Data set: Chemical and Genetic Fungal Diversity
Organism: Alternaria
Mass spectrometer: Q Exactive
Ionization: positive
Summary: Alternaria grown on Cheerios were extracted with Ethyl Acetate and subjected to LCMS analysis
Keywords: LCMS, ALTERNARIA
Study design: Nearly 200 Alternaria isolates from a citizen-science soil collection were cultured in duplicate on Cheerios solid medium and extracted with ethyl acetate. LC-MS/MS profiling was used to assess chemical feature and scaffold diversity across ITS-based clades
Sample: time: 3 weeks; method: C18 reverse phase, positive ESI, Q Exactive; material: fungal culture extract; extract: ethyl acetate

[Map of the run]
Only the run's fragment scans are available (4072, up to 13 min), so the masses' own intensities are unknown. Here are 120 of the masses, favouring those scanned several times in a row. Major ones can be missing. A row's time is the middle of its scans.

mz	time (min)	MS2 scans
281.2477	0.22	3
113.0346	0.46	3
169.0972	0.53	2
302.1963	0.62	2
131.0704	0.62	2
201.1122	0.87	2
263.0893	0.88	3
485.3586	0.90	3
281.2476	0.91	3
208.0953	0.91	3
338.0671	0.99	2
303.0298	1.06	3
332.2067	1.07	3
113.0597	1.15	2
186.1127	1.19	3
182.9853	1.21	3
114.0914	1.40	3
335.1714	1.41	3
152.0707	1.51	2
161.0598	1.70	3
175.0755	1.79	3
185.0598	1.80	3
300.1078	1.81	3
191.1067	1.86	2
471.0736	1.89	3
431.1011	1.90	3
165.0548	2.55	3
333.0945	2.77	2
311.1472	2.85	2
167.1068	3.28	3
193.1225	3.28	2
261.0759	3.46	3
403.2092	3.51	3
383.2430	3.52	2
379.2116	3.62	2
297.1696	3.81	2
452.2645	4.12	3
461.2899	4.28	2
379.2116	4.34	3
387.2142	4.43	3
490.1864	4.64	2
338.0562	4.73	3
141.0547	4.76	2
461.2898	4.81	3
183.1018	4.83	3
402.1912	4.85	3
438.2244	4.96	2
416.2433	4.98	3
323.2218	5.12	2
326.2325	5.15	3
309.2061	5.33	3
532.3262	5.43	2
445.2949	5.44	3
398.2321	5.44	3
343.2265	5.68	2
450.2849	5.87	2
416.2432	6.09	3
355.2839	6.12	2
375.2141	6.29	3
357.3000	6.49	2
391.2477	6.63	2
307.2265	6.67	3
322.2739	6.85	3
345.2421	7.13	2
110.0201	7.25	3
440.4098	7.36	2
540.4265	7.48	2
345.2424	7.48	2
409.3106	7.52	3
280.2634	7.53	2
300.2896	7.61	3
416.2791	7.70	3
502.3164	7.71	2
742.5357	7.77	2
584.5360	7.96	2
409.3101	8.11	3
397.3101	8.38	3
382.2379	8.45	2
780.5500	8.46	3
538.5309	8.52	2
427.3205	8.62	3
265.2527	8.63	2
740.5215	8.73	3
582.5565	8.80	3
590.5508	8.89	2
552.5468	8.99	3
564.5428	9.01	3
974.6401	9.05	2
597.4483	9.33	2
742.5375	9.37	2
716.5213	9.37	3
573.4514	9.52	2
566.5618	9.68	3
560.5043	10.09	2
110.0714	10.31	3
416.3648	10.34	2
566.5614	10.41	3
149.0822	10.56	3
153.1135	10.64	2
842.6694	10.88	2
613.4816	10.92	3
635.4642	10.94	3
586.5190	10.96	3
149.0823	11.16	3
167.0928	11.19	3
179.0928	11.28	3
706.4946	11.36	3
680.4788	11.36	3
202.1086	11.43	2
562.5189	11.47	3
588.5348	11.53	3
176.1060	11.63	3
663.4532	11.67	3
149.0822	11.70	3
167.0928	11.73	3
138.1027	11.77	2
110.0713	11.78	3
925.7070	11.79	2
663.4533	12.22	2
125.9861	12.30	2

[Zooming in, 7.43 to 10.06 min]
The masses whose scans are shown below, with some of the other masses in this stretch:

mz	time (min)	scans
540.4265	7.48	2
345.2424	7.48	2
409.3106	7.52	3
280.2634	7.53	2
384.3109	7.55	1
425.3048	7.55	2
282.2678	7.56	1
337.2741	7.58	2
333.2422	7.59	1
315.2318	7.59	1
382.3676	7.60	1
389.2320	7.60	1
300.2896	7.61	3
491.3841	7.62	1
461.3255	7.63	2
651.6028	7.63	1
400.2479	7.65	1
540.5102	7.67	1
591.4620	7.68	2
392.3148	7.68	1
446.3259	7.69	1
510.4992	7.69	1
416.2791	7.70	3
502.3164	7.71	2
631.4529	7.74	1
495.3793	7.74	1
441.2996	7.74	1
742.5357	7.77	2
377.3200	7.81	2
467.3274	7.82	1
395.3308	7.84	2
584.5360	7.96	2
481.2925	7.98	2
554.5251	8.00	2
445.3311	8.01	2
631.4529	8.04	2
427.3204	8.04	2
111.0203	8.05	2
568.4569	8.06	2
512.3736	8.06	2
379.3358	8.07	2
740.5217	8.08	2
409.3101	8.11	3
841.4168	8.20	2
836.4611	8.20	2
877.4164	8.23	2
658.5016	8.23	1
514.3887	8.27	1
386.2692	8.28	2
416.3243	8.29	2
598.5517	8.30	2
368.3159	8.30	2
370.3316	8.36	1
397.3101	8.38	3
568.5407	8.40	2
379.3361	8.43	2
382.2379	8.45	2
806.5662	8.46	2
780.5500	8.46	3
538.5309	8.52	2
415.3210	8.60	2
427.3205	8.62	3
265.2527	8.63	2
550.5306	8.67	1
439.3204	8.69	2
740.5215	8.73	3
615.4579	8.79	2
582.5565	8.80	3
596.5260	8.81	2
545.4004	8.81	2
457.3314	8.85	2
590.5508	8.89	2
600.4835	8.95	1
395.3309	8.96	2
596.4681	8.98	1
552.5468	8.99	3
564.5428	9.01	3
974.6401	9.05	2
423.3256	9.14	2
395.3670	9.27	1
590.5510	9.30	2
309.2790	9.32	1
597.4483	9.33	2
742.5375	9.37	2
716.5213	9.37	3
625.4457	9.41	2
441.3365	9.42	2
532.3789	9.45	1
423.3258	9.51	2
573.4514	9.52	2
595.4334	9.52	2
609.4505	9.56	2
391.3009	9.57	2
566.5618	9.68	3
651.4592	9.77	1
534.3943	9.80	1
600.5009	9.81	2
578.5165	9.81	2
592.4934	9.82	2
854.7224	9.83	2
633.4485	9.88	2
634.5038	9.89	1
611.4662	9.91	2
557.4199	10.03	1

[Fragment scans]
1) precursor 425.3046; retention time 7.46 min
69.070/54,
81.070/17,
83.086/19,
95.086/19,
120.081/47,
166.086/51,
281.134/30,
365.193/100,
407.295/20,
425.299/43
Losses from the precursor: H2O to 407.295. Low-mass fragments fit 120.081 C8H10N+, 95.086 C7H11+, 83.086 C6H11+, 81.070 C6H9+, 69.070 C5H9+. Commonly read as 120.081 (phenylalanine immonium), though other structures fit. Formula: undetermined. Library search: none.

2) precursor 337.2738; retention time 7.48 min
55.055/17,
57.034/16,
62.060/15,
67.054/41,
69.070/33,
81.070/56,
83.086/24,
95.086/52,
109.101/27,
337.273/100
Tentatively the lipid MG 18:2 (C21H38O4, [M+H-H2O]+).
Fragment ions:
337.273 C21H37O3+ (precursor)
109.101 C8H13+
95.086 C7H11+
83.086 C6H11+
81.070 C6H9+
69.070 C5H9+
67.054 C5H7+
57.034 C3H5O+
55.055 C4H7+

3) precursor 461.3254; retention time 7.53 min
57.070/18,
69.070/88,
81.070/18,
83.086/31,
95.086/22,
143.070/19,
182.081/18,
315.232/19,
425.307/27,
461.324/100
Composition C28H45O5+; not identified further.
Fragment ions:
461.324 C28H45O5+ (precursor)
315.232 C21H31O2+
143.070 C7H11O3+
95.086 C7H11+
83.086 C6H11+
81.070 C6H9+
69.070 C5H9+
57.070 C4H9+

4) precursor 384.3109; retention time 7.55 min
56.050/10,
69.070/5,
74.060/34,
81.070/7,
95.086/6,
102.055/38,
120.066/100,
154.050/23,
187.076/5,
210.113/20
Composition C22H42NO4+; not identified further.
Fragment ions:
210.113 C11H16NO3+
154.050 C7H8NO3+
120.066 C4H10NO3+
102.055 C4H8NO2+
95.086 C7H11+
81.070 C6H9+
74.060 C3H8NO+
69.070 C5H9+
56.050 C3H6N+

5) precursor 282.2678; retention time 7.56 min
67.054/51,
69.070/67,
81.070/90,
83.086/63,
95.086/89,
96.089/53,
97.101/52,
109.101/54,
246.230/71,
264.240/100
Low-mass fragments fit 81.070 C6H9+, 69.070 C5H9+, 67.054 C5H7+. Formula: undetermined. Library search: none.

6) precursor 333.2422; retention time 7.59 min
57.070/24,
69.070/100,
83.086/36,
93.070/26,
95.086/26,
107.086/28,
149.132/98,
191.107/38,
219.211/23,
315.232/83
Ion C21H33O3+, likely [M+H]+ of C21H32O3; structure open. Class: Prenol lipids.
Chance of each structure for C21H32O3 [M+H]+:
Demethylincisterol A3, CC(C)C(C)C=CC(C)C1CCC2C3=CC(=O)OC3(O)CCC21C 33%
Camphosterol A, CC(C=CC(C)C1CCC2C3=CC(=O)OC3CCC21C)C(C)CO 12%
Fusariumin C, CCC(C)C(C)C=CC(C)C1CCC2=C(C(=O)O)C(=O)CCC21C 5%
Fusosteride A, CC(C)C(C)C=CC(C)C1CCC2=C(CC(=O)O)C(=O)CCC21C 5%
something else 45%
Fragment ions:
315.232 C21H31O2+
219.211 C16H27+
191.107 C12H15O2+
149.132 C11H17+
107.086 C8H11+
95.086 C7H11+
93.070 C7H9+
83.086 C6H11+
69.070 C5H9+
57.070 C4H9+

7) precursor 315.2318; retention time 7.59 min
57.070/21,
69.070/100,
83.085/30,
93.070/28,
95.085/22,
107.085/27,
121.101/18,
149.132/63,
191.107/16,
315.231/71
Comes out with scan 6, and together they fit one molecule, C21H32O3, as [M+H]+ there and [M+H-H2O]+ here. So this ion is probably C21H31O2+.
Fragment ions:
315.231 C21H31O2+ (precursor)
191.107 C12H15O2+
149.132 C11H17+
107.085 C8H11+
95.085 C7H11+
93.070 C7H9+
83.085 C6H11+
69.070 C5H9+
57.070 C4H9+

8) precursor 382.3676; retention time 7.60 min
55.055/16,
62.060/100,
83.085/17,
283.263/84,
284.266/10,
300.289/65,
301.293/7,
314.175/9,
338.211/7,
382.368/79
N-acylethanolamine; NAE 22:1; C24H47NO2; [M+H]+. Double-bond position and branching are not determined.
Fragment ions:
382.368 C24H48NO2+ (precursor)
300.289 C18H38NO2+
283.263 C18H35O2+
83.085 C6H11+
62.060 C2H8NO+
55.055 C4H7+

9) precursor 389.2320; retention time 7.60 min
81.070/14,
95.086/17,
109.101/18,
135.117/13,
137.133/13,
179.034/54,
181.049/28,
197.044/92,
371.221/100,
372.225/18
Composition C23H33O5+; not identified further.
Fragment ions:
371.221 C23H31O4+
197.044 C9H9O5+
181.049 C9H9O4+
179.034 C9H7O4+
137.133 C10H17+
135.117 C10H15+
109.101 C8H13+
95.086 C7H11+
81.070 C6H9+

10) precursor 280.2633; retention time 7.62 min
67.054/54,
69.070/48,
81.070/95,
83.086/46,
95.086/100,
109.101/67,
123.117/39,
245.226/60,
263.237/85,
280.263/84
Composition C18H34NO+; not identified further.
Fragment ions:
280.263 C18H34NO+ (precursor)
263.237 C18H31O+
245.226 C18H29+
123.117 C9H15+
109.101 C8H13+
95.086 C7H11+
83.086 C6H11+
81.070 C6H9+
69.070 C5H9+
67.054 C5H7+

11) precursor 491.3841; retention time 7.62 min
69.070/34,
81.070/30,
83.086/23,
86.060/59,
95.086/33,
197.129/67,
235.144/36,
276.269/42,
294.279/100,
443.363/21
Composition C29H51N2O4+; not identified further.
Fragment ions:
443.363 C28H47N2O2+
294.279 C19H36NO+
276.269 C19H34N+
235.144 C13H19N2O2+
197.129 C10H17N2O2+
95.086 C7H11+
86.060 C4H8NO+
83.086 C6H11+
81.070 C6H9+
69.070 C5H9+

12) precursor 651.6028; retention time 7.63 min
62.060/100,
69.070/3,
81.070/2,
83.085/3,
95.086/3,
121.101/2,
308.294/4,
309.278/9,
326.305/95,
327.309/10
Composition C40H79N2O4+; not identified further. Class: Organonitrogen compounds.
Fragment ions:
326.305 C20H40NO2+
309.278 C20H37O2+
62.060 C2H8NO+

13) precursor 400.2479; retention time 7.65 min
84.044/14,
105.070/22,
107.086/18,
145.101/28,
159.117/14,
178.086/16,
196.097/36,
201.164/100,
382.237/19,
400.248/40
[M+H]+ of C24H33NO4. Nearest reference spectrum Altersetin, C1(O)=NC(C(C)O)C(=O)C1=C(O)C1(C)C(C=CC=CC)C=CC2CC(C)CCC21; the fit is partial, so an isomer is as likely. The isomer CC=CC=CC1C=CC2CC(C)CCC2C1(C)C(=O)c1c(O)[nH]c(C(C)O)c1O fits about as well.
Fragment ions:
400.248 C24H34NO4+ (precursor)
382.237 C24H32NO3+
201.164 C15H21+
196.097 C10H14NO3+
178.086 C10H12NO2+
159.117 C12H15+
145.101 C11H13+
107.086 C8H11+
105.070 C8H9+
84.044 C4H6NO+

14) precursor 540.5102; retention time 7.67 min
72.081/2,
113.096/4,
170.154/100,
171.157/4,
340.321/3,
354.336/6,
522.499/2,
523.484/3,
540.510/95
Best ion formula, uncertain: C32H66N3O3+.
Fragment ions:
540.510 C32H66N3O3+ (precursor)
354.336 C22H44NO2+
170.154 C10H20NO+
113.096 C7H13O+

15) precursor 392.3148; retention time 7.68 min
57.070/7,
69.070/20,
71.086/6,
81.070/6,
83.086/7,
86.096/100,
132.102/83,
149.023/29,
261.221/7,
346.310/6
[M+H]+ of FA 18:3 amide of leucine, C24H41NO3; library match, given at the level the spectrum supports.
Fragment ions:
346.310 C23H40NO+
261.221 C18H29O+
149.023 C8H5O3+
132.102 C6H14NO2+
86.096 C5H12N+
81.070 C6H9+

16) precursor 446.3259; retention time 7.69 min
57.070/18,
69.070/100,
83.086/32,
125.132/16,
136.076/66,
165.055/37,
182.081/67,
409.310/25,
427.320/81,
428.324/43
Composition C27H44NO4+; not identified further.
Fragment ions:
182.081 C9H12NO3+
165.055 C9H9O3+
136.076 C8H10NO+
125.132 C9H17+
83.086 C6H11+
69.070 C5H9+
57.070 C4H9+

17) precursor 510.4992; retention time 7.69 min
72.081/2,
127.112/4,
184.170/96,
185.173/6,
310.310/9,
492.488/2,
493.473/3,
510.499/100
Ion C31H64N3O2+, likely [M+H]+ of C31H63N3O2; structure open.
Chance of each structure for C31H63N3O2 [M+H]+:
CCCCCCCCCCCCCCCC(=O)NCCCCNCCCNC(=O)CCCCCCC (in silico) 20%
something else 80%
Fragment ions:
510.499 C31H64N3O2+ (precursor)
310.310 C20H40NO+
184.170 C11H22NO+
127.112 C8H15O+

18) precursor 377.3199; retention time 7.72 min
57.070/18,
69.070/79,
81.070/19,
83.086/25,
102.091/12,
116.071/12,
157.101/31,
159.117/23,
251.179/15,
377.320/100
Composition C28H41+; not identified further.
Fragment ions:
377.320 C28H41+ (precursor)
251.179 C19H23+
159.117 C12H15+
157.101 C12H13+
83.086 C6H11+
81.070 C6H9+
69.070 C5H9+
57.070 C4H9+

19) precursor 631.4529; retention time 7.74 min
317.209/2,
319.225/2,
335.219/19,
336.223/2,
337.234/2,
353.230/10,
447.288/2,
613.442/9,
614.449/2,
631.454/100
Ion C36H64NaO7+, likely [M+Na]+ of C36H64O7; structure open.
Fragment ions:
631.454 C36H64NaO7+ (precursor)
613.442 C36H62NaO6+
353.230 C18H34NaO5+
337.234 C18H34NaO4+
335.219 C18H32NaO4+
319.225 C18H32NaO3+
317.209 C18H30NaO3+

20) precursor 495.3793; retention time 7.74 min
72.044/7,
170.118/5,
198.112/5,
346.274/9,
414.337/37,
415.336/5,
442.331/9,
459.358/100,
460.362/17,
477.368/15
Composition C28H51N2O5+; not identified further.
Fragment ions:
477.368 C28H49N2O4+
459.358 C28H47N2O3+
442.331 C28H44NO3+
414.337 C27H44NO2+
346.274 C22H36NO2+
198.112 C10H16NO3+
170.118 C9H16NO2+
72.044 C3H6NO+

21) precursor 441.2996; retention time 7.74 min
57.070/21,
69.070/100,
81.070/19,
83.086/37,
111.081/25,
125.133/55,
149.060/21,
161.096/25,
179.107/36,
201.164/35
Composition C28H41O4+; not identified further.
Fragment ions:
201.164 C15H21+
179.107 C11H15O2+
161.096 C11H13O+
149.060 C9H9O2+
125.133 C9H17+
111.081 C7H11O+
83.086 C6H11+
81.070 C6H9+
69.070 C5H9+
57.070 C4H9+

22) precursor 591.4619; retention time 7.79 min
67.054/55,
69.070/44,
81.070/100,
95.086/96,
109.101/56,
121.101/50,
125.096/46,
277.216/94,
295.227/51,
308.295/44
Composition C36H63O6+; not identified further.
Fragment ions:
295.227 C18H31O3+
277.216 C18H29O2+
125.096 C8H13O+
109.101 C8H13+
95.086 C7H11+
81.070 C6H9+
69.070 C5H9+
67.054 C5H7+

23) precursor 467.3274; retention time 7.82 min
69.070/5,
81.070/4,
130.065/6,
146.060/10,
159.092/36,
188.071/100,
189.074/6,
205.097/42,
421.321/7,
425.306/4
Ion C29H43N2O3+, likely [M+H]+ of C29H42N2O3; structure open.
Fragment ions:
421.321 C28H41N2O+
205.097 C11H13N2O2+
188.071 C11H10NO2+
159.092 C10H11N2+
146.060 C9H8NO+
130.065 C9H8N+
69.070 C5H9+

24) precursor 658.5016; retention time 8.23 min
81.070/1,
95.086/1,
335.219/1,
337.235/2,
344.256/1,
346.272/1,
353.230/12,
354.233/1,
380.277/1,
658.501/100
Low-mass fragments fit 95.086 C7H11+, 81.070 C6H9+. Formula: undetermined. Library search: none.

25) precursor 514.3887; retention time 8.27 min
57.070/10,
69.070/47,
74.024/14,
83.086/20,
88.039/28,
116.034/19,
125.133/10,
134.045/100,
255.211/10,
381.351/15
Composition C32H52NO4+; not identified further.
Fragment ions:
381.351 C28H45+
255.211 C19H27+
134.045 C4H8NO4+
125.133 C9H17+
116.034 C4H6NO3+
88.039 C3H6NO2+
83.086 C6H11+
74.024 C2H4NO2+
69.070 C5H9+
57.070 C4H9+

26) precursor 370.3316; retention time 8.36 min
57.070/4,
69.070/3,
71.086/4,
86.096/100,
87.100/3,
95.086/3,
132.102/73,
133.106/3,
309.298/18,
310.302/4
Ion C22H44NO3+, likely [M+H]+ of C22H43NO3; structure open.
Fragment ions:
132.102 C6H14NO2+
86.096 C5H12N+

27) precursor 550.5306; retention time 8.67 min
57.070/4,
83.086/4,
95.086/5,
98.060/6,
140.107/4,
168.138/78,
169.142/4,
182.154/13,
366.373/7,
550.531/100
Ion C34H68N3O2+, likely [M+H]+ of C34H67N3O2; structure open.
Fragment ions:
550.531 C34H68N3O2+ (precursor)
366.373 C24H48NO+
182.154 C11H20NO+
168.138 C10H18NO+
140.107 C8H14NO+
98.060 C5H8NO+
95.086 C7H11+
83.086 C6H11+
57.070 C4H9+

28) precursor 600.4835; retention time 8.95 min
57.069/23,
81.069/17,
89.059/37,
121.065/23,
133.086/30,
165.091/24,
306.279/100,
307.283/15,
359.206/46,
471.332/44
Composition C34H66NO7+; not identified further.
Fragment ions:
471.332 C26H47O7+
359.206 C18H31O7+
306.279 C20H36NO+
165.091 C10H13O2+
121.065 C8H9O+
57.069 C4H9+

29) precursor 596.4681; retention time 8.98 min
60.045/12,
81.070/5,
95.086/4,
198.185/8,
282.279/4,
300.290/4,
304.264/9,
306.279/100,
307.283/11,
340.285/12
Best ion formula, uncertain: C38H62NO4+.
Fragment ions:
340.285 C20H38NO3+
306.279 C20H36NO+
304.264 C20H34NO+
300.290 C18H38NO2+
198.185 C12H24NO+
95.086 C7H11+
81.070 C6H9+
60.045 C2H6NO+

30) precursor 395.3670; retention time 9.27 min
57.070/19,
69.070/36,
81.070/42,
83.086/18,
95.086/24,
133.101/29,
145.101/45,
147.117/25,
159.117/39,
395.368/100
Composition C29H47+; not identified further. Class: Steroids and steroid derivatives.
Fragment ions:
395.368 C29H47+ (precursor)
159.117 C12H15+
147.117 C11H15+
145.101 C11H13+
133.101 C10H13+
95.086 C7H11+
83.086 C6H11+
81.070 C6H9+
69.070 C5H9+
57.070 C4H9+

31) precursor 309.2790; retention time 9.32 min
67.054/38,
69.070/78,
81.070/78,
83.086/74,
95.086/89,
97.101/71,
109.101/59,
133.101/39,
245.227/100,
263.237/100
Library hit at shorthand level: FA 18:2 ethyl ester | C20H36O2 | [M+H]+.
Fragment ions:
263.237 C18H31O+
245.227 C18H29+
133.101 C10H13+
109.101 C8H13+
97.101 C7H13+
95.086 C7H11+
83.086 C6H11+
81.070 C6H9+

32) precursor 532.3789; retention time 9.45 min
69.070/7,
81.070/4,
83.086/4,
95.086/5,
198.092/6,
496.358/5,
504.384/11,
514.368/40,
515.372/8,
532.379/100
Best ion formula, uncertain: C35H50NO3+.
Fragment ions:
532.379 C35H50NO3+ (precursor)
514.368 C35H48NO2+
504.384 C34H50NO2+
496.358 C35H46NO+
198.092 C13H12NO+
95.086 C7H11+
83.086 C6H11+
81.070 C6H9+
69.070 C5H9+

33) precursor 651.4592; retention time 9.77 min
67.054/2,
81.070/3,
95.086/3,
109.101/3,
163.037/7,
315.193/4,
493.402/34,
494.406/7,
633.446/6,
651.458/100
Composition C39H64NaO6+; not identified further. Another ion of the same compound would help confirm this.
Fragment ions:
651.458 C39H64NaO6+ (precursor)
493.402 C32H54NaO2+
315.193 C18H28NaO3+
163.037 C7H8NaO3+
109.101 C8H13+
95.086 C7H11+
81.070 C6H9+
67.054 C5H7+

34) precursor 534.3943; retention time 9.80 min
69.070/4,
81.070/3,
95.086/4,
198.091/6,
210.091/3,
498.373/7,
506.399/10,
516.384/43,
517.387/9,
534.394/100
Composition C35H52NO3+; not identified further.
Fragment ions:
534.394 C35H52NO3+ (precursor)
516.384 C35H50NO2+
506.399 C34H52NO2+
498.373 C35H48NO+
210.091 C14H12NO+
198.091 C13H12NO+
95.086 C7H11+
81.070 C6H9+
69.070 C5H9+

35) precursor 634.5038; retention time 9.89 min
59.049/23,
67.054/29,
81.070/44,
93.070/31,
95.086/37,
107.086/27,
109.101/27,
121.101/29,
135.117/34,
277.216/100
Ion C38H68NO6+, likely [M+NH4]+ of C38H64O6; structure open.
Fragment ions:
277.216 C18H29O2+
135.117 C10H15+
109.101 C8H13+
107.086 C8H11+
95.086 C7H11+
93.070 C7H9+
81.070 C6H9+
67.054 C5H7+
59.049 C3H7O+

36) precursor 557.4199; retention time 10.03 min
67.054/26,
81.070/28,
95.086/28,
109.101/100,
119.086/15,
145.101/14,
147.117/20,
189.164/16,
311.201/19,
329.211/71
Best ion formula, uncertain: C35H57O5+.
Fragment ions:
329.211 C21H29O3+
311.201 C21H27O2+
189.164 C14H21+
147.117 C11H15+
145.101 C11H13+
119.086 C9H11+
109.101 C8H13+
95.086 C7H11+
81.070 C6H9+
67.054 C5H7+

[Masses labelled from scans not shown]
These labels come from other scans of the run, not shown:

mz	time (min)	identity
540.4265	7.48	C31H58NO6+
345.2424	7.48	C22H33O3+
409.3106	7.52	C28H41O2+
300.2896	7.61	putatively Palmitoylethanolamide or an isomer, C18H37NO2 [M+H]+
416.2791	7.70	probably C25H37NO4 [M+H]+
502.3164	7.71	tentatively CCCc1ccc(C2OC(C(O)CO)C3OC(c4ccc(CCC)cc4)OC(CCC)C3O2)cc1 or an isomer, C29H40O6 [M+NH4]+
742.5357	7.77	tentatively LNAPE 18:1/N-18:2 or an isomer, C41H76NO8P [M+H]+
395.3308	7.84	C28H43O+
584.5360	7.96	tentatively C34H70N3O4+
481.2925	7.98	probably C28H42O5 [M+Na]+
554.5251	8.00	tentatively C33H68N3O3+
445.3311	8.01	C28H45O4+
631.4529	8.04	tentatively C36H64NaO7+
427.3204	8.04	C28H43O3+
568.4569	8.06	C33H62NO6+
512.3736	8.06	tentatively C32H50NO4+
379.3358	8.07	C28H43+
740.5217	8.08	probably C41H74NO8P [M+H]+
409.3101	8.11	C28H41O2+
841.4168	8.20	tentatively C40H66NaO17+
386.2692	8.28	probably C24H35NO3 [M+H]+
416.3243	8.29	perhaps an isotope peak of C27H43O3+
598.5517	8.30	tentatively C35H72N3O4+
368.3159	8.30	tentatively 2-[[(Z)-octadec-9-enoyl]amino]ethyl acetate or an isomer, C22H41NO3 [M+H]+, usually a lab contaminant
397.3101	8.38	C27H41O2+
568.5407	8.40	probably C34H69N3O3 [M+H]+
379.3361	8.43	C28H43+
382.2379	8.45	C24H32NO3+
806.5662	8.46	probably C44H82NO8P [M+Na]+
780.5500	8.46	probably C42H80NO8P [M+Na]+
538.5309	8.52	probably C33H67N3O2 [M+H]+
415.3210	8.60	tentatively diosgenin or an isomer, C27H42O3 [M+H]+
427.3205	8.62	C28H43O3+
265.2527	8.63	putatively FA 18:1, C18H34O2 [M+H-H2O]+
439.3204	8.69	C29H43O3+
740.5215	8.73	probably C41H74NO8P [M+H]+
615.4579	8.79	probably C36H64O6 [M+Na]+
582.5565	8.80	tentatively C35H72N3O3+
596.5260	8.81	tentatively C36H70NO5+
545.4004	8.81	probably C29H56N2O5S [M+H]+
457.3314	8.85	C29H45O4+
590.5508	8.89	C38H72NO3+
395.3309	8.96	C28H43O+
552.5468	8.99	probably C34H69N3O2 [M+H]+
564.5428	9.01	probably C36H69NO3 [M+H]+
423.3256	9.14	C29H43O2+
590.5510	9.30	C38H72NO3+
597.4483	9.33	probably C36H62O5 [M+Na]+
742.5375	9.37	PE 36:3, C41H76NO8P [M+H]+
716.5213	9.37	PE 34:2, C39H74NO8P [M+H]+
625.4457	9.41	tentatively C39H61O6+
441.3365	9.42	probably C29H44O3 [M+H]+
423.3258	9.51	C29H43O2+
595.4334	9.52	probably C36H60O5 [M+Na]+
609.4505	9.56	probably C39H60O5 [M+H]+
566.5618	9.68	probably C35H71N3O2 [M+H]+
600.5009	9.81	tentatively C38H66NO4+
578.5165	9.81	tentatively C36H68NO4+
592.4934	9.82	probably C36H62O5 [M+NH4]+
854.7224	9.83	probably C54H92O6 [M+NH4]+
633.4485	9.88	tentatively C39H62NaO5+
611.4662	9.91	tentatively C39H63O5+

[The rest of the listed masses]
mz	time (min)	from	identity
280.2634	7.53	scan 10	C18H34NO+
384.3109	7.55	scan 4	C22H42NO4+
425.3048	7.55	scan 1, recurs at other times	unassigned (perhaps background, or a peak's tail)
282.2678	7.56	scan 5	unassigned
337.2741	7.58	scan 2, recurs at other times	tentatively MG 18:2, C21H38O4 [M+H-H2O]+ (perhaps background, or a peak's tail)
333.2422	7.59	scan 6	probably C21H32O3 [M+H]+
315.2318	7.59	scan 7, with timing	probably [M+H-H2O]+ of the molecule that gives 333.2422 (C21H32O3)
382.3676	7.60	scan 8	NAE 22:1, C24H47NO2 [M+H]+
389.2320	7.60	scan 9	C23H33O5+
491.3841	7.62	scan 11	C29H51N2O4+
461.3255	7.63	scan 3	C28H45O5+
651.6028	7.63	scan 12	C40H79N2O4+
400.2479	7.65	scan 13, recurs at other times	tentatively Altersetin or an isomer, C24H33NO4 [M+H]+ (perhaps background, or a peak's tail)
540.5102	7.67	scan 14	tentatively C32H66N3O3+
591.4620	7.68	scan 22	C36H63O6+
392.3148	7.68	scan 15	putatively FA 18:3 amide of leucine, C24H41NO3 [M+H]+
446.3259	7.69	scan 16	C27H44NO4+
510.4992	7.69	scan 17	probably C31H63N3O2 [M+H]+
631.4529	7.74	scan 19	probably C36H64O7 [M+Na]+
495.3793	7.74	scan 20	C28H51N2O5+
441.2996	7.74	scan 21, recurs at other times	C28H41O4+ (perhaps background, or a peak's tail)
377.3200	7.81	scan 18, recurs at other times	C28H41+ (perhaps background, or a peak's tail)
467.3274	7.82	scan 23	probably C29H42N2O3 [M+H]+
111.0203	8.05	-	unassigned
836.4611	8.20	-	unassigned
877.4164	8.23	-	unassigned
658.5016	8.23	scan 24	unassigned
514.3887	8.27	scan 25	C32H52NO4+
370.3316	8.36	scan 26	probably C22H43NO3 [M+H]+
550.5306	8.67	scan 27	probably C34H67N3O2 [M+H]+
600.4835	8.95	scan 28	C34H66NO7+
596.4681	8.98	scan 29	tentatively C38H62NO4+
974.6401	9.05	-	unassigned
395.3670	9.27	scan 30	C29H47+
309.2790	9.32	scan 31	putatively FA 18:2 ethyl ester, C20H36O2 [M+H]+
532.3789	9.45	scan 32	tentatively C35H50NO3+
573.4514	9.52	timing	probably [M+H]+ of the molecule that gives 595.4334 (C36H60O5)
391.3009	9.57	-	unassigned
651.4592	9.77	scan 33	probably C39H64NaO6+
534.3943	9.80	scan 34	C35H52NO3+
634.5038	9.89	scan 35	probably C38H64O6 [M+NH4]+
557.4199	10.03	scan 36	tentatively C35H57O5+

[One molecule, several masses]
- At 7.59 min, 2 masses probably come from one molecule, C21H32O3: 333.2422 [M+H]+ and 315.2318 [M+H-H2O]+.
- At 9.52 min, 2 masses probably come from one molecule, C36H60O5: 595.4334 [M+Na]+ and 573.4514 [M+H]+.